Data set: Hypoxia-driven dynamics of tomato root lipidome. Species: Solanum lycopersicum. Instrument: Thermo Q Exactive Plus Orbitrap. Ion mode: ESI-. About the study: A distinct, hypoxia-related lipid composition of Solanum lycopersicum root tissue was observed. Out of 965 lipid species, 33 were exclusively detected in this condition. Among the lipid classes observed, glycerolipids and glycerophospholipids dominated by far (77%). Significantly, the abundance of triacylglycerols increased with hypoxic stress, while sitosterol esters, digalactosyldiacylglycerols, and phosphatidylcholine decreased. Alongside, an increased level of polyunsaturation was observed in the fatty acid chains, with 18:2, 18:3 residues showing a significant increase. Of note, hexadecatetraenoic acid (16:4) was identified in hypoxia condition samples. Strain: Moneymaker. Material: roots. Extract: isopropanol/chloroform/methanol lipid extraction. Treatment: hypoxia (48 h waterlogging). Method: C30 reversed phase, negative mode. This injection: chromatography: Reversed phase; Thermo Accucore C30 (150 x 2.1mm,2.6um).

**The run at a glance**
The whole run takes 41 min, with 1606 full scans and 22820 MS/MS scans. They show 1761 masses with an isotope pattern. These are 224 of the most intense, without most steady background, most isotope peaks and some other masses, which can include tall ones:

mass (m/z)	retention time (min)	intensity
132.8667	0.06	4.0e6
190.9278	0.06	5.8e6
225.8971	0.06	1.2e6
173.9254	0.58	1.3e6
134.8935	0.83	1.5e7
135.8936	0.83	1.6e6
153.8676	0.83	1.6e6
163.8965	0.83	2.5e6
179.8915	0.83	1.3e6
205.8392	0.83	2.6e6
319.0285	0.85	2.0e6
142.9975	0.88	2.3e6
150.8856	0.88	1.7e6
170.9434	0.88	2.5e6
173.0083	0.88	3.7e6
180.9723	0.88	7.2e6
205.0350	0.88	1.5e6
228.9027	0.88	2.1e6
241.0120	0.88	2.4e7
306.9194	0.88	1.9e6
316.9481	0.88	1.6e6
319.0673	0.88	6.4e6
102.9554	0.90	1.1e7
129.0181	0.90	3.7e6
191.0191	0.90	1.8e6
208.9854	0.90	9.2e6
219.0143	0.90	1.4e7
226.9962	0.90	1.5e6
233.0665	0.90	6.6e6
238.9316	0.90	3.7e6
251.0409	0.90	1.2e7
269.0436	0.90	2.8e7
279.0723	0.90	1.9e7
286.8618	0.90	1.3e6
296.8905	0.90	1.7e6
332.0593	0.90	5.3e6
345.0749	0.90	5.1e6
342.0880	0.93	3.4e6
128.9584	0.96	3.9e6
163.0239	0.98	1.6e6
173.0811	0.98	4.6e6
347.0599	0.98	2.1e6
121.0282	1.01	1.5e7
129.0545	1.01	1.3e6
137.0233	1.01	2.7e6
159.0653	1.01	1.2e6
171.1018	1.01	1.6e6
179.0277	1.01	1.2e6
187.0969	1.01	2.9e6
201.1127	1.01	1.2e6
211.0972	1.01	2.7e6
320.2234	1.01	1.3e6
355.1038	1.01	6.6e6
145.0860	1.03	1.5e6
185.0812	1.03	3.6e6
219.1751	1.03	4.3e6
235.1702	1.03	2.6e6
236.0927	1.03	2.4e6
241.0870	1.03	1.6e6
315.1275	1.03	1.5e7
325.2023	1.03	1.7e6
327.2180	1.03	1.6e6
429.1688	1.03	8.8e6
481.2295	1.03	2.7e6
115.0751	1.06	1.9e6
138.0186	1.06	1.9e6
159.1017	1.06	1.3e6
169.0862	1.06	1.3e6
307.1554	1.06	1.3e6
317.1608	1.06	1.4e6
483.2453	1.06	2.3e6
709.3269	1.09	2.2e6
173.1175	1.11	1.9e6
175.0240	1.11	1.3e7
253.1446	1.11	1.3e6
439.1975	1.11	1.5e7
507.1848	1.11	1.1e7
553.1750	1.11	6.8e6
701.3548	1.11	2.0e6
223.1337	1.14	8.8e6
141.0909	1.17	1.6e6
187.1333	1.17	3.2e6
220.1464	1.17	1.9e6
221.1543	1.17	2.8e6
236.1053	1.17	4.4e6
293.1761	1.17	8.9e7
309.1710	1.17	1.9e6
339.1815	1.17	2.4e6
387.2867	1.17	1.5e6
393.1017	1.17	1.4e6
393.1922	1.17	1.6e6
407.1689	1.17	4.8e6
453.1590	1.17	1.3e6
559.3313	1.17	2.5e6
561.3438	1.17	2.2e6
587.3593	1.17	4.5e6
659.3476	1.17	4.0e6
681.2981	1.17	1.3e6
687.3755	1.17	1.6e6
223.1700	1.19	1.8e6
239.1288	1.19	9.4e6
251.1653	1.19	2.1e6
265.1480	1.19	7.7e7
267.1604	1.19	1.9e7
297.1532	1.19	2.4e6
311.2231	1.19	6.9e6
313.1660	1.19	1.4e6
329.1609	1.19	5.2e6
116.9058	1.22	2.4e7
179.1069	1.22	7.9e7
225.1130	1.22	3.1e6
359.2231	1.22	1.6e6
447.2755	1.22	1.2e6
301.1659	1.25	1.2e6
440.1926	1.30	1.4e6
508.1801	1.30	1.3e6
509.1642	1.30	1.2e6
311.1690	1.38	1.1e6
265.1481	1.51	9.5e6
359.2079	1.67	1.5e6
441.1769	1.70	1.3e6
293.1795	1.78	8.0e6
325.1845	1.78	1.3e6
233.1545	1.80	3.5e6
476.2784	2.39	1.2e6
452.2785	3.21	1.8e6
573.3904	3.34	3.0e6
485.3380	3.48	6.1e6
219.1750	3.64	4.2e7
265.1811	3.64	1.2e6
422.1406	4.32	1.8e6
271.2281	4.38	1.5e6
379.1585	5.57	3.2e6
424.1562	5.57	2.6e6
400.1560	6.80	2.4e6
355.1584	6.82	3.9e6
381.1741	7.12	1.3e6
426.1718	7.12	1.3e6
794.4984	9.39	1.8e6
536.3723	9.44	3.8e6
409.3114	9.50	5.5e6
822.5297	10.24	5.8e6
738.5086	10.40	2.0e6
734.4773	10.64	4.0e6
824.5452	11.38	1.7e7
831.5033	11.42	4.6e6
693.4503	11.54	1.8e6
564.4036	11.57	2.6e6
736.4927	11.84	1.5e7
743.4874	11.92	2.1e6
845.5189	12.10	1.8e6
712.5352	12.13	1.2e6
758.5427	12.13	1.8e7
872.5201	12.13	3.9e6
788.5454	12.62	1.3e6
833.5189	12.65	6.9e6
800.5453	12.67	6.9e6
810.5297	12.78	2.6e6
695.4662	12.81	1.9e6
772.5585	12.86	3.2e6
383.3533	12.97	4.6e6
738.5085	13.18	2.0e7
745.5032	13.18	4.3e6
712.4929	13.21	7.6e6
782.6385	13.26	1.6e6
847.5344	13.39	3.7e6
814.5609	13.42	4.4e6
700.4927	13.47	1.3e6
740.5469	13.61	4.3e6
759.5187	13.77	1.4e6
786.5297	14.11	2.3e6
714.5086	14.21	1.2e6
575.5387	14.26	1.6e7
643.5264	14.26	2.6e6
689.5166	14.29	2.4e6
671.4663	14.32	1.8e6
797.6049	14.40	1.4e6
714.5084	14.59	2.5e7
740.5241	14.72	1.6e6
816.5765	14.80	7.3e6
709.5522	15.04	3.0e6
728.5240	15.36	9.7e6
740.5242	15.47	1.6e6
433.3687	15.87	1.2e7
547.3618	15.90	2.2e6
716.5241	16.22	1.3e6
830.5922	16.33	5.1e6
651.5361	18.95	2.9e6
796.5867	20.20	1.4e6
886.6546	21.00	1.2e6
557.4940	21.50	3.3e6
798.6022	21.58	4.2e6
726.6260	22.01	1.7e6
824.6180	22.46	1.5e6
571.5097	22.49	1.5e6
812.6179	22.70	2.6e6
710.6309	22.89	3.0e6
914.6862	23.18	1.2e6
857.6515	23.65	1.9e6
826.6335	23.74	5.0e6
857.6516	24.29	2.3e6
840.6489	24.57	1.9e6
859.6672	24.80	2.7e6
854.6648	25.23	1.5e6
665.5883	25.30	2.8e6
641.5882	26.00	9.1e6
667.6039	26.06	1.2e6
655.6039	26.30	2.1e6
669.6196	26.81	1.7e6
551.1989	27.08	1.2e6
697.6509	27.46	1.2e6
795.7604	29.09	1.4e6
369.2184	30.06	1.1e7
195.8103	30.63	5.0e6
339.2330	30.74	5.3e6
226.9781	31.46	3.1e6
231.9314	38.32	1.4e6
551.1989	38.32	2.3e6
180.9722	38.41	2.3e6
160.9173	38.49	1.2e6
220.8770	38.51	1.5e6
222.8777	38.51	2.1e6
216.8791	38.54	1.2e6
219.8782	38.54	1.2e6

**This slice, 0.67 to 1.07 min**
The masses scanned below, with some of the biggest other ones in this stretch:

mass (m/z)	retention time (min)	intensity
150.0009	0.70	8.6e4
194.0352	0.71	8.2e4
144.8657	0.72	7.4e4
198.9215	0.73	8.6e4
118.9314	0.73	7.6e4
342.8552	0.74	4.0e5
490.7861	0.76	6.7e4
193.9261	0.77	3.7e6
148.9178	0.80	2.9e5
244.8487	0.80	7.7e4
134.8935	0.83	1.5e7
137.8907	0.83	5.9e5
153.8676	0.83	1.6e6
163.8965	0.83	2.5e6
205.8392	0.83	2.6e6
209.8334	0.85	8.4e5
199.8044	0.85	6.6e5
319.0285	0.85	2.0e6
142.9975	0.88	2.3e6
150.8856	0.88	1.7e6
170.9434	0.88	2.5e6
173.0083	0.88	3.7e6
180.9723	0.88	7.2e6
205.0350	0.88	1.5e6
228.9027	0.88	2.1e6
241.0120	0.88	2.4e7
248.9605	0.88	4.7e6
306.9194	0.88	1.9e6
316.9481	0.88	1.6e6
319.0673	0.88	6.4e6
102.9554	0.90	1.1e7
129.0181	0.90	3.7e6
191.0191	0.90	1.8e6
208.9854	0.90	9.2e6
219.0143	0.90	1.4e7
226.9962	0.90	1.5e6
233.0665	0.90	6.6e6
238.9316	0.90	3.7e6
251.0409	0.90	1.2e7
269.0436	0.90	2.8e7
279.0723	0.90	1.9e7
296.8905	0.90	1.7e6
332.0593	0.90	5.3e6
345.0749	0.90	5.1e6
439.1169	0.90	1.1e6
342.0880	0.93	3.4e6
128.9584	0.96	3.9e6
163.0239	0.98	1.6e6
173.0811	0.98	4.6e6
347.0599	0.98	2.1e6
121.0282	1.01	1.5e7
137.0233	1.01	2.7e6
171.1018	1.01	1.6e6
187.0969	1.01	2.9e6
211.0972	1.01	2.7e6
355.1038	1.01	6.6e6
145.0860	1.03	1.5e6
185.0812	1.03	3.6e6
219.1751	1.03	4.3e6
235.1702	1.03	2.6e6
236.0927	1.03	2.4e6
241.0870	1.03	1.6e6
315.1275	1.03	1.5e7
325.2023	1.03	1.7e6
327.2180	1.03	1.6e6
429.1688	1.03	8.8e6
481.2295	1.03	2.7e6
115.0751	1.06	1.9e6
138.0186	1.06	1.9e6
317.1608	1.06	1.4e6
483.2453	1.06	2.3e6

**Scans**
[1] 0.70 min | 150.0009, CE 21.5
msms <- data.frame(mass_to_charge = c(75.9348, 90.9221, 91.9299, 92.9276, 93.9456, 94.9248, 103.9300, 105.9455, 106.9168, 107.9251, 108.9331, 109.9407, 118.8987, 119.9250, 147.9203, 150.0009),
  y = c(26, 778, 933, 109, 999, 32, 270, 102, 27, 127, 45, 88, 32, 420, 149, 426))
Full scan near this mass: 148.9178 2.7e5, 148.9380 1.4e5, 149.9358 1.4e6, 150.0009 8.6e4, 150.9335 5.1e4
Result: Reads as inorganic or metal-containing ion. The spectrum may be mixed.

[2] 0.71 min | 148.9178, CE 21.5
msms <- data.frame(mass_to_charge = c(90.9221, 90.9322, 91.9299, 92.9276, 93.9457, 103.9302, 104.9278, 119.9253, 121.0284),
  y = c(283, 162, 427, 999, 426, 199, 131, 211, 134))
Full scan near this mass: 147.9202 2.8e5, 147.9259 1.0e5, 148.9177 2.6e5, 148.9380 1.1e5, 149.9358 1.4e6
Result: Reads as inorganic or metal-containing ion.

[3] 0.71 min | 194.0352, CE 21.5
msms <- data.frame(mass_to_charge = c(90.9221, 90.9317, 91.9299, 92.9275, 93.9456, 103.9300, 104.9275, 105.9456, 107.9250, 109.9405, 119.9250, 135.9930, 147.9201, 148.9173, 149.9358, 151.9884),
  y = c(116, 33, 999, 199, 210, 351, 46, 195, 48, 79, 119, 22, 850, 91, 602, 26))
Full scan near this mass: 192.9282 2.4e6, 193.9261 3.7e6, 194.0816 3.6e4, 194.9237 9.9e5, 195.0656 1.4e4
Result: Reads as inorganic or metal-containing ion. The spectrum may be mixed.

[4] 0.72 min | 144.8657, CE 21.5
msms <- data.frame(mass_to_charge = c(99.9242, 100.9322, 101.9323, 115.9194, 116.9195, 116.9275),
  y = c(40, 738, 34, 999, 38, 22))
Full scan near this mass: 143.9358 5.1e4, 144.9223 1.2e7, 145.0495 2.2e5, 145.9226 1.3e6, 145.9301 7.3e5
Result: Reads as inorganic or metal-containing ion. The spectrum may be mixed.

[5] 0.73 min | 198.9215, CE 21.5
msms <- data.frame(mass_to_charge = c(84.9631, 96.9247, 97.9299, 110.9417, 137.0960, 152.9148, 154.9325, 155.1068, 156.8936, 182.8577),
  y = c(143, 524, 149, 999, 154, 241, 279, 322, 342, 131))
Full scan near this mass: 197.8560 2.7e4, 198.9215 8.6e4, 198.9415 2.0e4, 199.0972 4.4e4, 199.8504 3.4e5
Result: Reads as inorganic or metal-containing ion. The spectrum may be mixed.

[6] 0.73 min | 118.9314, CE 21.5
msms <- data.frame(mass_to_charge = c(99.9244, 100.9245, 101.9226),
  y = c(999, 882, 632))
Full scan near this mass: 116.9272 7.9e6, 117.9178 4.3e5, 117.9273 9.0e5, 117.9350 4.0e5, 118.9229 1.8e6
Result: Reads as inorganic or metal-containing ion. The spectrum may be mixed.

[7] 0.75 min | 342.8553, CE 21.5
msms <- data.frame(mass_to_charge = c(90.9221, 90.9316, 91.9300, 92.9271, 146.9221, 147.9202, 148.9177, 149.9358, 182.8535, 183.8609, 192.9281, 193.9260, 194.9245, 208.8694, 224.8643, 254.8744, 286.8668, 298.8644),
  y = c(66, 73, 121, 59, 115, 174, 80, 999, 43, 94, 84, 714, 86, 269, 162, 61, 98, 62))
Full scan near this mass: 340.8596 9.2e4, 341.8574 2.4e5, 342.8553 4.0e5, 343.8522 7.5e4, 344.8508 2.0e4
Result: Reads as inorganic or metal-containing ion.

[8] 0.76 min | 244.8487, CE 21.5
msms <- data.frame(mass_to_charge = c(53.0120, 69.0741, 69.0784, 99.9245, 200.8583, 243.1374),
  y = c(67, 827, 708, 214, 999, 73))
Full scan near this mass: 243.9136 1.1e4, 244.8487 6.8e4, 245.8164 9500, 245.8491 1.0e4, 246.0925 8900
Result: Reads as inorganic or metal-containing ion. A better scan would help confirm this.

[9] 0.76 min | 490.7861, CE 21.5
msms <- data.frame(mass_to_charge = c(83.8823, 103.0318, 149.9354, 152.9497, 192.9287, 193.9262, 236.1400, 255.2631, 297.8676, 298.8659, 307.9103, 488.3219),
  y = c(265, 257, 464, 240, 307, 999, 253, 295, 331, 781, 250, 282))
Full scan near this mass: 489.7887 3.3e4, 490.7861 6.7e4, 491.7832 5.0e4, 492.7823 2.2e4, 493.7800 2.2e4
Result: Reads as inorganic or metal-containing ion.

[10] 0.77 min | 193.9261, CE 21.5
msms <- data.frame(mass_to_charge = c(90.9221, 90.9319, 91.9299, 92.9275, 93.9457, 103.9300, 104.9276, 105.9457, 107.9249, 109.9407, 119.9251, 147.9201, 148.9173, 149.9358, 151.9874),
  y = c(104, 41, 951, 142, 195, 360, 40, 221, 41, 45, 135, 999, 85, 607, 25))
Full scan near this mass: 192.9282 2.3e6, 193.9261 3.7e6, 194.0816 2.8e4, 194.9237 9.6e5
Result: Reads as inorganic or metal-containing ion.

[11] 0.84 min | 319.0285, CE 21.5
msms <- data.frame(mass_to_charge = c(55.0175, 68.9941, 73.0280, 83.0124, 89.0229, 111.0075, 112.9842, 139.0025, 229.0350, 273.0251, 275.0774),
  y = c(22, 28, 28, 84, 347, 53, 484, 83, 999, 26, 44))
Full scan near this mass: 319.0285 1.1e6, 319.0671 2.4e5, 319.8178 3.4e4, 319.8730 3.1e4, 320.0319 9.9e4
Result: C9H10F3O9-; most likely C7H10O7 as [M+CF3COO]-. No structure assigned. Another ion of the same compound would help confirm this.
Assigned peaks:
  83.0124 C2H2F3-
  229.0350 C9H9O7-

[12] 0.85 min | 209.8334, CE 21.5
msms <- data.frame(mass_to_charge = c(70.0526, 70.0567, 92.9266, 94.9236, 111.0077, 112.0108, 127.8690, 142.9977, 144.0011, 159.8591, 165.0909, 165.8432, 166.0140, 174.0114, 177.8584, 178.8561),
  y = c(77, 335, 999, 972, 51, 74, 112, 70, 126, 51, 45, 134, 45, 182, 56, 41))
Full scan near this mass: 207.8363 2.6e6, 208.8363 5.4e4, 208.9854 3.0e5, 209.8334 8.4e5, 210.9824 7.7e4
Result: Reads as inorganic or metal-containing ion.

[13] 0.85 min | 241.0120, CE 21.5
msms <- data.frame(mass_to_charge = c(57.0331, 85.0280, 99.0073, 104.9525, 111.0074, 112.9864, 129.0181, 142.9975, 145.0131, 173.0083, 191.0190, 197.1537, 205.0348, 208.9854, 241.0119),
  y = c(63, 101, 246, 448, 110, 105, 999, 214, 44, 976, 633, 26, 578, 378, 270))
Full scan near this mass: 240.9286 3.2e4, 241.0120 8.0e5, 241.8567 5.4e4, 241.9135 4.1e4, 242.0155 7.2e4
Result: Elutes with scan 11, and the two masses fit one molecule, C7H10O7, as [M+CF3COO]- there and [M+Cl]- here. So this ion is probably C7H10ClO7-.
Assigned peaks:
  173.0083 C6H5O6-
  191.0190 C6H7O7-
  205.0348 C7H9O7-
  208.9854 C6H6ClO6-
  241.0119 precursor

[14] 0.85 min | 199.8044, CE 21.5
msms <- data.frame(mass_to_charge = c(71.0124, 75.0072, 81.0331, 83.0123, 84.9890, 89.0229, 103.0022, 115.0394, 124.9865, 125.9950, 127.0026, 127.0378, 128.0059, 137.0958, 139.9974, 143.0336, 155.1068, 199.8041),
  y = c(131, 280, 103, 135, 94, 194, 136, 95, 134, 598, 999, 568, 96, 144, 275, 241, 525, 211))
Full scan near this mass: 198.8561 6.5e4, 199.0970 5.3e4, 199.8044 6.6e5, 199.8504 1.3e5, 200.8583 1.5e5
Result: Reads as inorganic or metal-containing ion. A better scan would help confirm this.

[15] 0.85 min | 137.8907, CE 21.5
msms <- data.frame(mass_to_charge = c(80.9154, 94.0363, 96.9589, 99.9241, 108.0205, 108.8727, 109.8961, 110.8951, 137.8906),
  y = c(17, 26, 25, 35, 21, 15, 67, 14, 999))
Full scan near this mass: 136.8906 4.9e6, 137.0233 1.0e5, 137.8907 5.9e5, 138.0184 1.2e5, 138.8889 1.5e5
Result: Precursor loses CO to 109.8961. No formula scored well. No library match.

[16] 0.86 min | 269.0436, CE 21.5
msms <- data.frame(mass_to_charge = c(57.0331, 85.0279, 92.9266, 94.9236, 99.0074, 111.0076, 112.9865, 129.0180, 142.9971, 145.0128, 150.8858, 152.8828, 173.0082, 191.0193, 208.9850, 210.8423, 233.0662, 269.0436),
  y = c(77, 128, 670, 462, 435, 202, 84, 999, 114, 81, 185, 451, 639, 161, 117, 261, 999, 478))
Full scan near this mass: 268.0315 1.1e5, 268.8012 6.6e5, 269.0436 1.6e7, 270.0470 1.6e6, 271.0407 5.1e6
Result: Tentative composition C9H14ClO7-.

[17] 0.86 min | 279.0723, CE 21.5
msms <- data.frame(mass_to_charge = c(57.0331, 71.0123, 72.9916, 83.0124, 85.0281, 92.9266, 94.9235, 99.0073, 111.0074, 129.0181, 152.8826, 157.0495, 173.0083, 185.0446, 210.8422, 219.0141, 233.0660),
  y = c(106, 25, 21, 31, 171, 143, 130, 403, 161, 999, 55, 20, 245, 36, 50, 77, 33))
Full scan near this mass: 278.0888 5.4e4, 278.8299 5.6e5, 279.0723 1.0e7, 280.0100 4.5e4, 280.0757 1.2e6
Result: Elutes with scan 16, and together they fit one molecule, C9H14O7, as [M+Cl]- there and [M+HCOO]- here. So this ion is probably C10H15O9-.

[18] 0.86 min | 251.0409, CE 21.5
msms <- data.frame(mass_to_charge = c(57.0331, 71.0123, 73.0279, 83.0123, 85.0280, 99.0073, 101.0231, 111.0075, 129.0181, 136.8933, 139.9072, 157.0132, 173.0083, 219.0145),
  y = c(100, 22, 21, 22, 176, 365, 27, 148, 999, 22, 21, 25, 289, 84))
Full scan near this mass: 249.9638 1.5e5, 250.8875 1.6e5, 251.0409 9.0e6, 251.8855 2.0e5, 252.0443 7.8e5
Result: Appears at about the same time as scan 11, and the two masses fit one molecule, C7H10O7, as [M+CF3COO]- there and [M+HCOO]- here. That would make the ion C8H11O9-.

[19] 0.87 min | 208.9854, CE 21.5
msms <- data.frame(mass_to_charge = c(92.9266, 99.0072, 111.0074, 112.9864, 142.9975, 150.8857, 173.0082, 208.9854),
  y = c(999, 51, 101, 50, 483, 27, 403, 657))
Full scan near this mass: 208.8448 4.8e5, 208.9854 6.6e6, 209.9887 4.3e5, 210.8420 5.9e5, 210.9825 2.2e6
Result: Appears at about the same time as scan 16, which has this ion among its fragments, so it may be a piece formed before the scan. Without that clue: Precursor loses HCl to 173.0082, H3PO4 to 111.0074. No formula scored well. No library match.

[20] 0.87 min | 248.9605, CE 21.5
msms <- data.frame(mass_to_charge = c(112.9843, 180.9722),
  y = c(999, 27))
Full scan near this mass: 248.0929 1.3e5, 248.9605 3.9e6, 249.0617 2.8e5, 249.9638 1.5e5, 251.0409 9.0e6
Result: Reads as inorganic or metal-containing ion.

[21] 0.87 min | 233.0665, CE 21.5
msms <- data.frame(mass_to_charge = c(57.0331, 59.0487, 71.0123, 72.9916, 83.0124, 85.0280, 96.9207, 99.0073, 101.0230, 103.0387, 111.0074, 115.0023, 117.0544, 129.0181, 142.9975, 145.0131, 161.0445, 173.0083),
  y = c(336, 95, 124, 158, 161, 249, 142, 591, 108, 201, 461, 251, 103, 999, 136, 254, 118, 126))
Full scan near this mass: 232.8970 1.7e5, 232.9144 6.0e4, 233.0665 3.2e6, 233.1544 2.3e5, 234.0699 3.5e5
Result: Elutes with scan 16, and together they fit one molecule, C9H14O7, as [M+Cl]- there and [M-H]- here. That would make the ion C9H13O7-.

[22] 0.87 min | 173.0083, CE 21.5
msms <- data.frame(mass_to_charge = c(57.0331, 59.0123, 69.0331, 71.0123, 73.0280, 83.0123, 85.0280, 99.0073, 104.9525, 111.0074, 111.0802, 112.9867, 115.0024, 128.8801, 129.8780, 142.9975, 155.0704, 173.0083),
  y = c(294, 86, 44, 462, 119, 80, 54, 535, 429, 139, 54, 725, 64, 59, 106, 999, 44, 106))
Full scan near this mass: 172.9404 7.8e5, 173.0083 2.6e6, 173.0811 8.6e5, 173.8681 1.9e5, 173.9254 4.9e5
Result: Appears at about the same time as scan 21, which has this ion among its fragments, so it may be a piece formed before the scan. From this scan alone: Precursor loses CH2O to 142.9975, C2H4O2 to 112.9867, C2H2O3 to 99.0073. No formula scored well. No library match.

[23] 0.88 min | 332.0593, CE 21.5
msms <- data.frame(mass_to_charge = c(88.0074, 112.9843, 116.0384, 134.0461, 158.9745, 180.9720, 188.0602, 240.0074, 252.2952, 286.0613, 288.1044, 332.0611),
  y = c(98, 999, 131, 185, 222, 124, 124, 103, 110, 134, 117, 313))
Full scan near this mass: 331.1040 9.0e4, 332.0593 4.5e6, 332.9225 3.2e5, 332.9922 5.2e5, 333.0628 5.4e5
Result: Reads as inorganic or metal-containing ion.

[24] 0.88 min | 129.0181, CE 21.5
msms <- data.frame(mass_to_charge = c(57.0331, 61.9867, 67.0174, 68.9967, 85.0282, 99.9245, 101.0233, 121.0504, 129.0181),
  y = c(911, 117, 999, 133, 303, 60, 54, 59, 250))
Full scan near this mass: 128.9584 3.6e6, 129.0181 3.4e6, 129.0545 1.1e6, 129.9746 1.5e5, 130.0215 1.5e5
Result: Precursor loses CO2 to 85.0282. No formula scored well. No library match. The spectrum may be mixed.

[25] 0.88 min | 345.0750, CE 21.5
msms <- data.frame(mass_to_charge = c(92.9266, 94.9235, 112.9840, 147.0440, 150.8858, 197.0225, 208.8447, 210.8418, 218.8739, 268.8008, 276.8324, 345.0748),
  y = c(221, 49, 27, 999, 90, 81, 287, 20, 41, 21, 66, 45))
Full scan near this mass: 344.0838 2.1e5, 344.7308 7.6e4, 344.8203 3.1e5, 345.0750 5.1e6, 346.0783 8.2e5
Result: The ion is C15H18ClO7-.

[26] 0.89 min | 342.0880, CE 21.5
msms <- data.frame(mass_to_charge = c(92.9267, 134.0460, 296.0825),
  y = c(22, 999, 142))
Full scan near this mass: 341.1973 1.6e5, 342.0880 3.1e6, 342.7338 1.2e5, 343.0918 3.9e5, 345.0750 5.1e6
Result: The ion is C12H16N5O5S-. Class: 5'-deoxyribonucleosides.
Assigned peaks:
  134.0460 C4H8NO4-
  296.0825 C11H14N5O3S-

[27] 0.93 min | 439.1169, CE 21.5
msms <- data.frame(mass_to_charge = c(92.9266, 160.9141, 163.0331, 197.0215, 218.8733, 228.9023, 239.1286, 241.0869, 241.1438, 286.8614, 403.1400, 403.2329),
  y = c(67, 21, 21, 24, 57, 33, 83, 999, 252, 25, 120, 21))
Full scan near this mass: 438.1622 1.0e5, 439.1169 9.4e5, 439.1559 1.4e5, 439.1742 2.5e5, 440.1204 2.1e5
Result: C21H24ClO8-; most likely C21H24O8 as [M+Cl]-. No structure assigned.
Assigned peaks:
  239.1286 C13H19O4-
  241.0869 C15H13O3-
  241.1438 C13H21O4-
  403.1400 C21H23O8-

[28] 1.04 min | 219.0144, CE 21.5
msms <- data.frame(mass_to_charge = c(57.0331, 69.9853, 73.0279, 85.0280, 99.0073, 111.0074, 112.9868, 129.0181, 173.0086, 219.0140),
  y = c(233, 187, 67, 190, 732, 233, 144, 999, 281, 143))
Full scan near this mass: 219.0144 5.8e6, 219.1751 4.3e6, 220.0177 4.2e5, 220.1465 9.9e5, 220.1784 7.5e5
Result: Tentative composition C7H7O8-. Another ion of the same compound would help confirm this.

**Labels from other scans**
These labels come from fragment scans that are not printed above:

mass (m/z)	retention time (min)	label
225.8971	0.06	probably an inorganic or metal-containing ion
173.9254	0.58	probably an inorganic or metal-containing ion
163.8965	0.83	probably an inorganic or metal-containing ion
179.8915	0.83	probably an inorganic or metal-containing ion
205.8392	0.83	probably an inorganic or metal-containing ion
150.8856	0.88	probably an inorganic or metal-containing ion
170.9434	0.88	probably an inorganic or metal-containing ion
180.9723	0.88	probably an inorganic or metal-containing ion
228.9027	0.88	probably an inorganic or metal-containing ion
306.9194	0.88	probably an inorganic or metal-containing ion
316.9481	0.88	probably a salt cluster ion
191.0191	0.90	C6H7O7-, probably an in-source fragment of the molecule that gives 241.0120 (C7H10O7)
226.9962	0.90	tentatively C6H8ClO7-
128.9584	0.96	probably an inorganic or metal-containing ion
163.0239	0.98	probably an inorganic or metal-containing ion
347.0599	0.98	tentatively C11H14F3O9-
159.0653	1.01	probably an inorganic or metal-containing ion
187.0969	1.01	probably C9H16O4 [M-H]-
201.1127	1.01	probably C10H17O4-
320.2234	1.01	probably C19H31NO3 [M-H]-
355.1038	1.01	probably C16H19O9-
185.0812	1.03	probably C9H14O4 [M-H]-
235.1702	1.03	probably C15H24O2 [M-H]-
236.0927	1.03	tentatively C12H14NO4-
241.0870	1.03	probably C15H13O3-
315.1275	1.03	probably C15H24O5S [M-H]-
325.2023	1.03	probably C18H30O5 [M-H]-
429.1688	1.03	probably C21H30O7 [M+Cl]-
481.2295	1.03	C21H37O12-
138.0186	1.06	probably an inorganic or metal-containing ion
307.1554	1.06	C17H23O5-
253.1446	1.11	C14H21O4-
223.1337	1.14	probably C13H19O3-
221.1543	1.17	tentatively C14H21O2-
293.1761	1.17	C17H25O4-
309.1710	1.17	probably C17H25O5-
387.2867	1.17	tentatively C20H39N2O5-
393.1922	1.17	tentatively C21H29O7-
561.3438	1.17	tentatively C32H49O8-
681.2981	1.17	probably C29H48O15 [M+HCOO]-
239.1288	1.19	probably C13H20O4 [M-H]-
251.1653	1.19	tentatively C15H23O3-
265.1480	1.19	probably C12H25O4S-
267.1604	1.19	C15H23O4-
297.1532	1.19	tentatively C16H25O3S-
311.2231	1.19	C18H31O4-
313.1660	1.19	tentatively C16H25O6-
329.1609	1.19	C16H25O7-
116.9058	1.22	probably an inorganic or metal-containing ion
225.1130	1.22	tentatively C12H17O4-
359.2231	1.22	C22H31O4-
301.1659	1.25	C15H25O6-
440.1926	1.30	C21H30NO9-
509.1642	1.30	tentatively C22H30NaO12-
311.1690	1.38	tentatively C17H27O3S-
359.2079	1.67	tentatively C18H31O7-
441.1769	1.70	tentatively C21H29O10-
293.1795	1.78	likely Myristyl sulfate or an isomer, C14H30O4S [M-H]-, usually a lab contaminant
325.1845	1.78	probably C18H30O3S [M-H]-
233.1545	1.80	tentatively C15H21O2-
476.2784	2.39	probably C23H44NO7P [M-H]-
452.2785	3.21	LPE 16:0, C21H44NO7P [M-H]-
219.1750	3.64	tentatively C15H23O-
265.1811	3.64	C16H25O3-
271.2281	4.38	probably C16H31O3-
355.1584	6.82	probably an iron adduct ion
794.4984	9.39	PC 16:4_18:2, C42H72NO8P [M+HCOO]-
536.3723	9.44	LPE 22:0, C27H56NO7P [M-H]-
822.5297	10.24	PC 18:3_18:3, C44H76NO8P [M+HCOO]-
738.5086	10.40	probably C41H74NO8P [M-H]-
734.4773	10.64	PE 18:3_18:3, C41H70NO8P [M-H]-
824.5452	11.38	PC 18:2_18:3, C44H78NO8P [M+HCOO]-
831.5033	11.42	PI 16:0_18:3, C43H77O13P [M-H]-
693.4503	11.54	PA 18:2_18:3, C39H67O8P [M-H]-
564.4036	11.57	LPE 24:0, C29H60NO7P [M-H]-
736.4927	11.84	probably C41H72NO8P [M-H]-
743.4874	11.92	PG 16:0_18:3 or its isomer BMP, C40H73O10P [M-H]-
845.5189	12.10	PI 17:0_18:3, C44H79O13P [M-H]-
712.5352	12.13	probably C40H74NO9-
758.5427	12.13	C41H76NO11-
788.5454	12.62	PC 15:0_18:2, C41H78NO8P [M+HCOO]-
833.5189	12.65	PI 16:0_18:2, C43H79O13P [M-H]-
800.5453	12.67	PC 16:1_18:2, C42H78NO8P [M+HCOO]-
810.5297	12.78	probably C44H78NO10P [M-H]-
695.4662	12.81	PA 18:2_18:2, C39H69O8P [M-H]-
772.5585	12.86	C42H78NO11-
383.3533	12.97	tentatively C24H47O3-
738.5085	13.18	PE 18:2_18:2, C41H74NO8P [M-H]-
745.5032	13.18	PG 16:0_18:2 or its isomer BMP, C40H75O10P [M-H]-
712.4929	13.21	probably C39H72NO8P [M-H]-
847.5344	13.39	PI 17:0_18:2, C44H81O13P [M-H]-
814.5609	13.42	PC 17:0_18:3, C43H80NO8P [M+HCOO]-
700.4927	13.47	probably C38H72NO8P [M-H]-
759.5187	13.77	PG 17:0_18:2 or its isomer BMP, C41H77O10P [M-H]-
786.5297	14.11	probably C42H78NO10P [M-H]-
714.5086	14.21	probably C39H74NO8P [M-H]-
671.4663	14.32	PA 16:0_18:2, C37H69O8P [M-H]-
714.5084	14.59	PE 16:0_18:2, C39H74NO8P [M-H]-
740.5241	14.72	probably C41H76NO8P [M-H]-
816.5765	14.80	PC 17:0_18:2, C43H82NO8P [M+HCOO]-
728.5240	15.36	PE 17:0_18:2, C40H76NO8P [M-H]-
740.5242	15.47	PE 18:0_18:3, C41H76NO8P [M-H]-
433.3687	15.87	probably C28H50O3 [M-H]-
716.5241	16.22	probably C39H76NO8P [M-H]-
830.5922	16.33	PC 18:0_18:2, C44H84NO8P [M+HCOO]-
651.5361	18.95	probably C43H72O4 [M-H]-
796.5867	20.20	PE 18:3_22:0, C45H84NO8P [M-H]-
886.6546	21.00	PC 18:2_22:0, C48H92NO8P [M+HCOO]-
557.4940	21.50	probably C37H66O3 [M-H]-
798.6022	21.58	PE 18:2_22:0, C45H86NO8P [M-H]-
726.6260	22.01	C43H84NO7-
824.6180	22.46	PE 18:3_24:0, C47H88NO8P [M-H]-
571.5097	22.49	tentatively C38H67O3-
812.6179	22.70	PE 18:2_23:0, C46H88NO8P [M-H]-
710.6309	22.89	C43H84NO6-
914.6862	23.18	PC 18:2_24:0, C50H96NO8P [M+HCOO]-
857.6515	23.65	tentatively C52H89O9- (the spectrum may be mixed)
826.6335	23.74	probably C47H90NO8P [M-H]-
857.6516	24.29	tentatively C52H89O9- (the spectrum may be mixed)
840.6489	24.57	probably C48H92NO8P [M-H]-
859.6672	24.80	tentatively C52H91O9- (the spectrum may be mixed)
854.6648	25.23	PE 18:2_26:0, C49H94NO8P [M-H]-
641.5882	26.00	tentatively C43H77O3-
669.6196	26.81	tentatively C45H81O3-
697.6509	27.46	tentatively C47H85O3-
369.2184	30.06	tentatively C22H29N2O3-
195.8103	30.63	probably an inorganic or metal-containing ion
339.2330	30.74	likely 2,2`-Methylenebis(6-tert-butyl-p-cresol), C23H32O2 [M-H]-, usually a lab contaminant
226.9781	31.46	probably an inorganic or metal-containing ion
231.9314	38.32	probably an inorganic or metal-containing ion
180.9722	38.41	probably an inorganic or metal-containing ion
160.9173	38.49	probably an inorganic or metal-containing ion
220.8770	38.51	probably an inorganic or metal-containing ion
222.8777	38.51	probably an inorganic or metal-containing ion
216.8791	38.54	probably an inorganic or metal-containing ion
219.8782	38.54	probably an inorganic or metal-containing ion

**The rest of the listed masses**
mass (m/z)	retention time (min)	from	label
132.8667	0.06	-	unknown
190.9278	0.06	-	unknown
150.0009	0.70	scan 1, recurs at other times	probably an inorganic or metal-containing ion (perhaps background, or a peak's tail)
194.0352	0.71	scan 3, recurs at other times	probably an inorganic or metal-containing ion (perhaps background, or a peak's tail)
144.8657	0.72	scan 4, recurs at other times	probably an inorganic or metal-containing ion (perhaps background, or a peak's tail)
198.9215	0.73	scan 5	probably an inorganic or metal-containing ion
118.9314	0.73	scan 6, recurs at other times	probably an inorganic or metal-containing ion (perhaps background, or a peak's tail)
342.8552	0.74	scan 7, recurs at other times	probably an inorganic or metal-containing ion (perhaps background, or a peak's tail)
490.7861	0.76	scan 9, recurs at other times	probably an inorganic or metal-containing ion (perhaps background, or a peak's tail)
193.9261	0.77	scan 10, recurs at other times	probably an inorganic or metal-containing ion (perhaps background, or a peak's tail)
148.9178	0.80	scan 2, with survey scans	probably an isotope peak of 146.9207
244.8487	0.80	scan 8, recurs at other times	probably an inorganic or metal-containing ion (perhaps background, or a peak's tail)
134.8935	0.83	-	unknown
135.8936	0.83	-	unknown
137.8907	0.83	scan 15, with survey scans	probably an isotope peak of 135.8936
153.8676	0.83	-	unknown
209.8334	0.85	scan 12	probably an inorganic or metal-containing ion
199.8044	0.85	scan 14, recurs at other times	probably an inorganic or metal-containing ion (perhaps background, or a peak's tail)
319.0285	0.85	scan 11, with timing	probably [M+CF3COO]- of the molecule that gives 241.0120 (C7H10O7)
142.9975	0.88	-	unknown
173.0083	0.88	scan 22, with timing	probably an in-source fragment of the molecule that gives 241.0120 (C7H10O7)
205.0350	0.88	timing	probably [M-H]- of the molecule that gives 241.0120 (C7H10O7)
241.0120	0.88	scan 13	probably C7H10O7 [M+Cl]-
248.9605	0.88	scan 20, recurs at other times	probably an inorganic or metal-containing ion (perhaps background, or a peak's tail)
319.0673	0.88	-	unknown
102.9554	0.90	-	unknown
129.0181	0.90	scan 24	unknown
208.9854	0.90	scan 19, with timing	probably an in-source fragment of the molecule that gives 241.0120 (C7H10O7)
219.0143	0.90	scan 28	tentatively C7H7O8-
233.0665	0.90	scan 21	probably C9H14O7 [M-H]-
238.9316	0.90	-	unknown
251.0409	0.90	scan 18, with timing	probably [M+HCOO]- of the molecule that gives 241.0120 (C7H10O7)
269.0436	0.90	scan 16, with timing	probably [M+Cl]- of the molecule that gives 233.0665 (C9H14O7)
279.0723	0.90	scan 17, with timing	probably [M+HCOO]- of the molecule that gives 233.0665 (C9H14O7)
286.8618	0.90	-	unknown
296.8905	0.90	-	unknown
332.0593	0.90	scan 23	probably an inorganic or metal-containing ion
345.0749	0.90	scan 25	probably C15H18ClO7-
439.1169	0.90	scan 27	probably C21H24O8 [M+Cl]-
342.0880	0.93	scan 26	C12H16N5O5S-
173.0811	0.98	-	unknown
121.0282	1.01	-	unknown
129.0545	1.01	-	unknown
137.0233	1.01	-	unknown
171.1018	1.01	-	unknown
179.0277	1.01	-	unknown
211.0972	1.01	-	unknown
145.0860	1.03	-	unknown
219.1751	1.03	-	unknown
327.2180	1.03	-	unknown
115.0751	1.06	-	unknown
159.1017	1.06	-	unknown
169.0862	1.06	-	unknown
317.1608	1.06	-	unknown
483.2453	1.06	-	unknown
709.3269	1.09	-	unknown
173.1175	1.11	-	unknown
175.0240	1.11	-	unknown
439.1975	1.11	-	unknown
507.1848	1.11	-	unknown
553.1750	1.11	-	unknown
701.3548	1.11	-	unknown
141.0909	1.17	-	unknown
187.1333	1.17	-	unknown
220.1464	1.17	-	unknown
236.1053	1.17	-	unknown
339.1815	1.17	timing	probably [M+HCOO]- of the molecule that gives 293.1761 (C17H26O4)
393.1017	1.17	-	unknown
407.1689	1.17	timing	probably [M+CF3COO]- of the molecule that gives 293.1761 (C17H26O4)
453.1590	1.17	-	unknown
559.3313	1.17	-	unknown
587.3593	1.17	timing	probably [2M-H]- of the molecule that gives 293.1761 (C17H26O4)
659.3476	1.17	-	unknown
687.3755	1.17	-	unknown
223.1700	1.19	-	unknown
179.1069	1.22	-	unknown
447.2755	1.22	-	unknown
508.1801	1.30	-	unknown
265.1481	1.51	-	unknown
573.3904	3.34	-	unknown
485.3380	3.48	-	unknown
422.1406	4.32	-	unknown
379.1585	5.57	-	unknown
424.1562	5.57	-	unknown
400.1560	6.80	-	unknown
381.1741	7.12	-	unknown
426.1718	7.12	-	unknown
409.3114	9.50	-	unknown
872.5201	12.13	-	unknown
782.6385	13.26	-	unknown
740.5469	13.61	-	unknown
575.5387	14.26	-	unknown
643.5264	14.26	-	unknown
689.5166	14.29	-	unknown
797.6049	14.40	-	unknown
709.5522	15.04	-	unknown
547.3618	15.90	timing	probably [M+CF3COO]- of the molecule that gives 433.3687 (C28H50O3)
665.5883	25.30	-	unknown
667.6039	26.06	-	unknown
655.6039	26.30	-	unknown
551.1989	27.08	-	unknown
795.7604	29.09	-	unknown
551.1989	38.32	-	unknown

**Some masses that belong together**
- At 0.88 min, 7 masses probably come from one molecule, C7H10O7: 241.0120 [M+Cl]-, 205.0350 [M-H]-, 251.0409 [M+HCOO]-, 319.0285 [M+CF3COO]-, 173.0083 fragment, 191.0191 fragment and 208.9854 fragment.
- At 0.90 min, 3 masses probably come from one molecule, C9H14O7: 233.0665 [M-H]-, 279.0723 [M+HCOO]- and 269.0436 [M+Cl]-.
- At 1.17 min, 4 masses probably come from one molecule, C17H26O4: 293.1761 [M-H]-, 339.1815 [M+HCOO]-, 407.1689 [M+CF3COO]- and 587.3593 [2M-H]-.
- At 15.87 min, 2 masses probably come from one molecule, C28H50O3: 433.3687 [M-H]- and 547.3618 [M+CF3COO]-.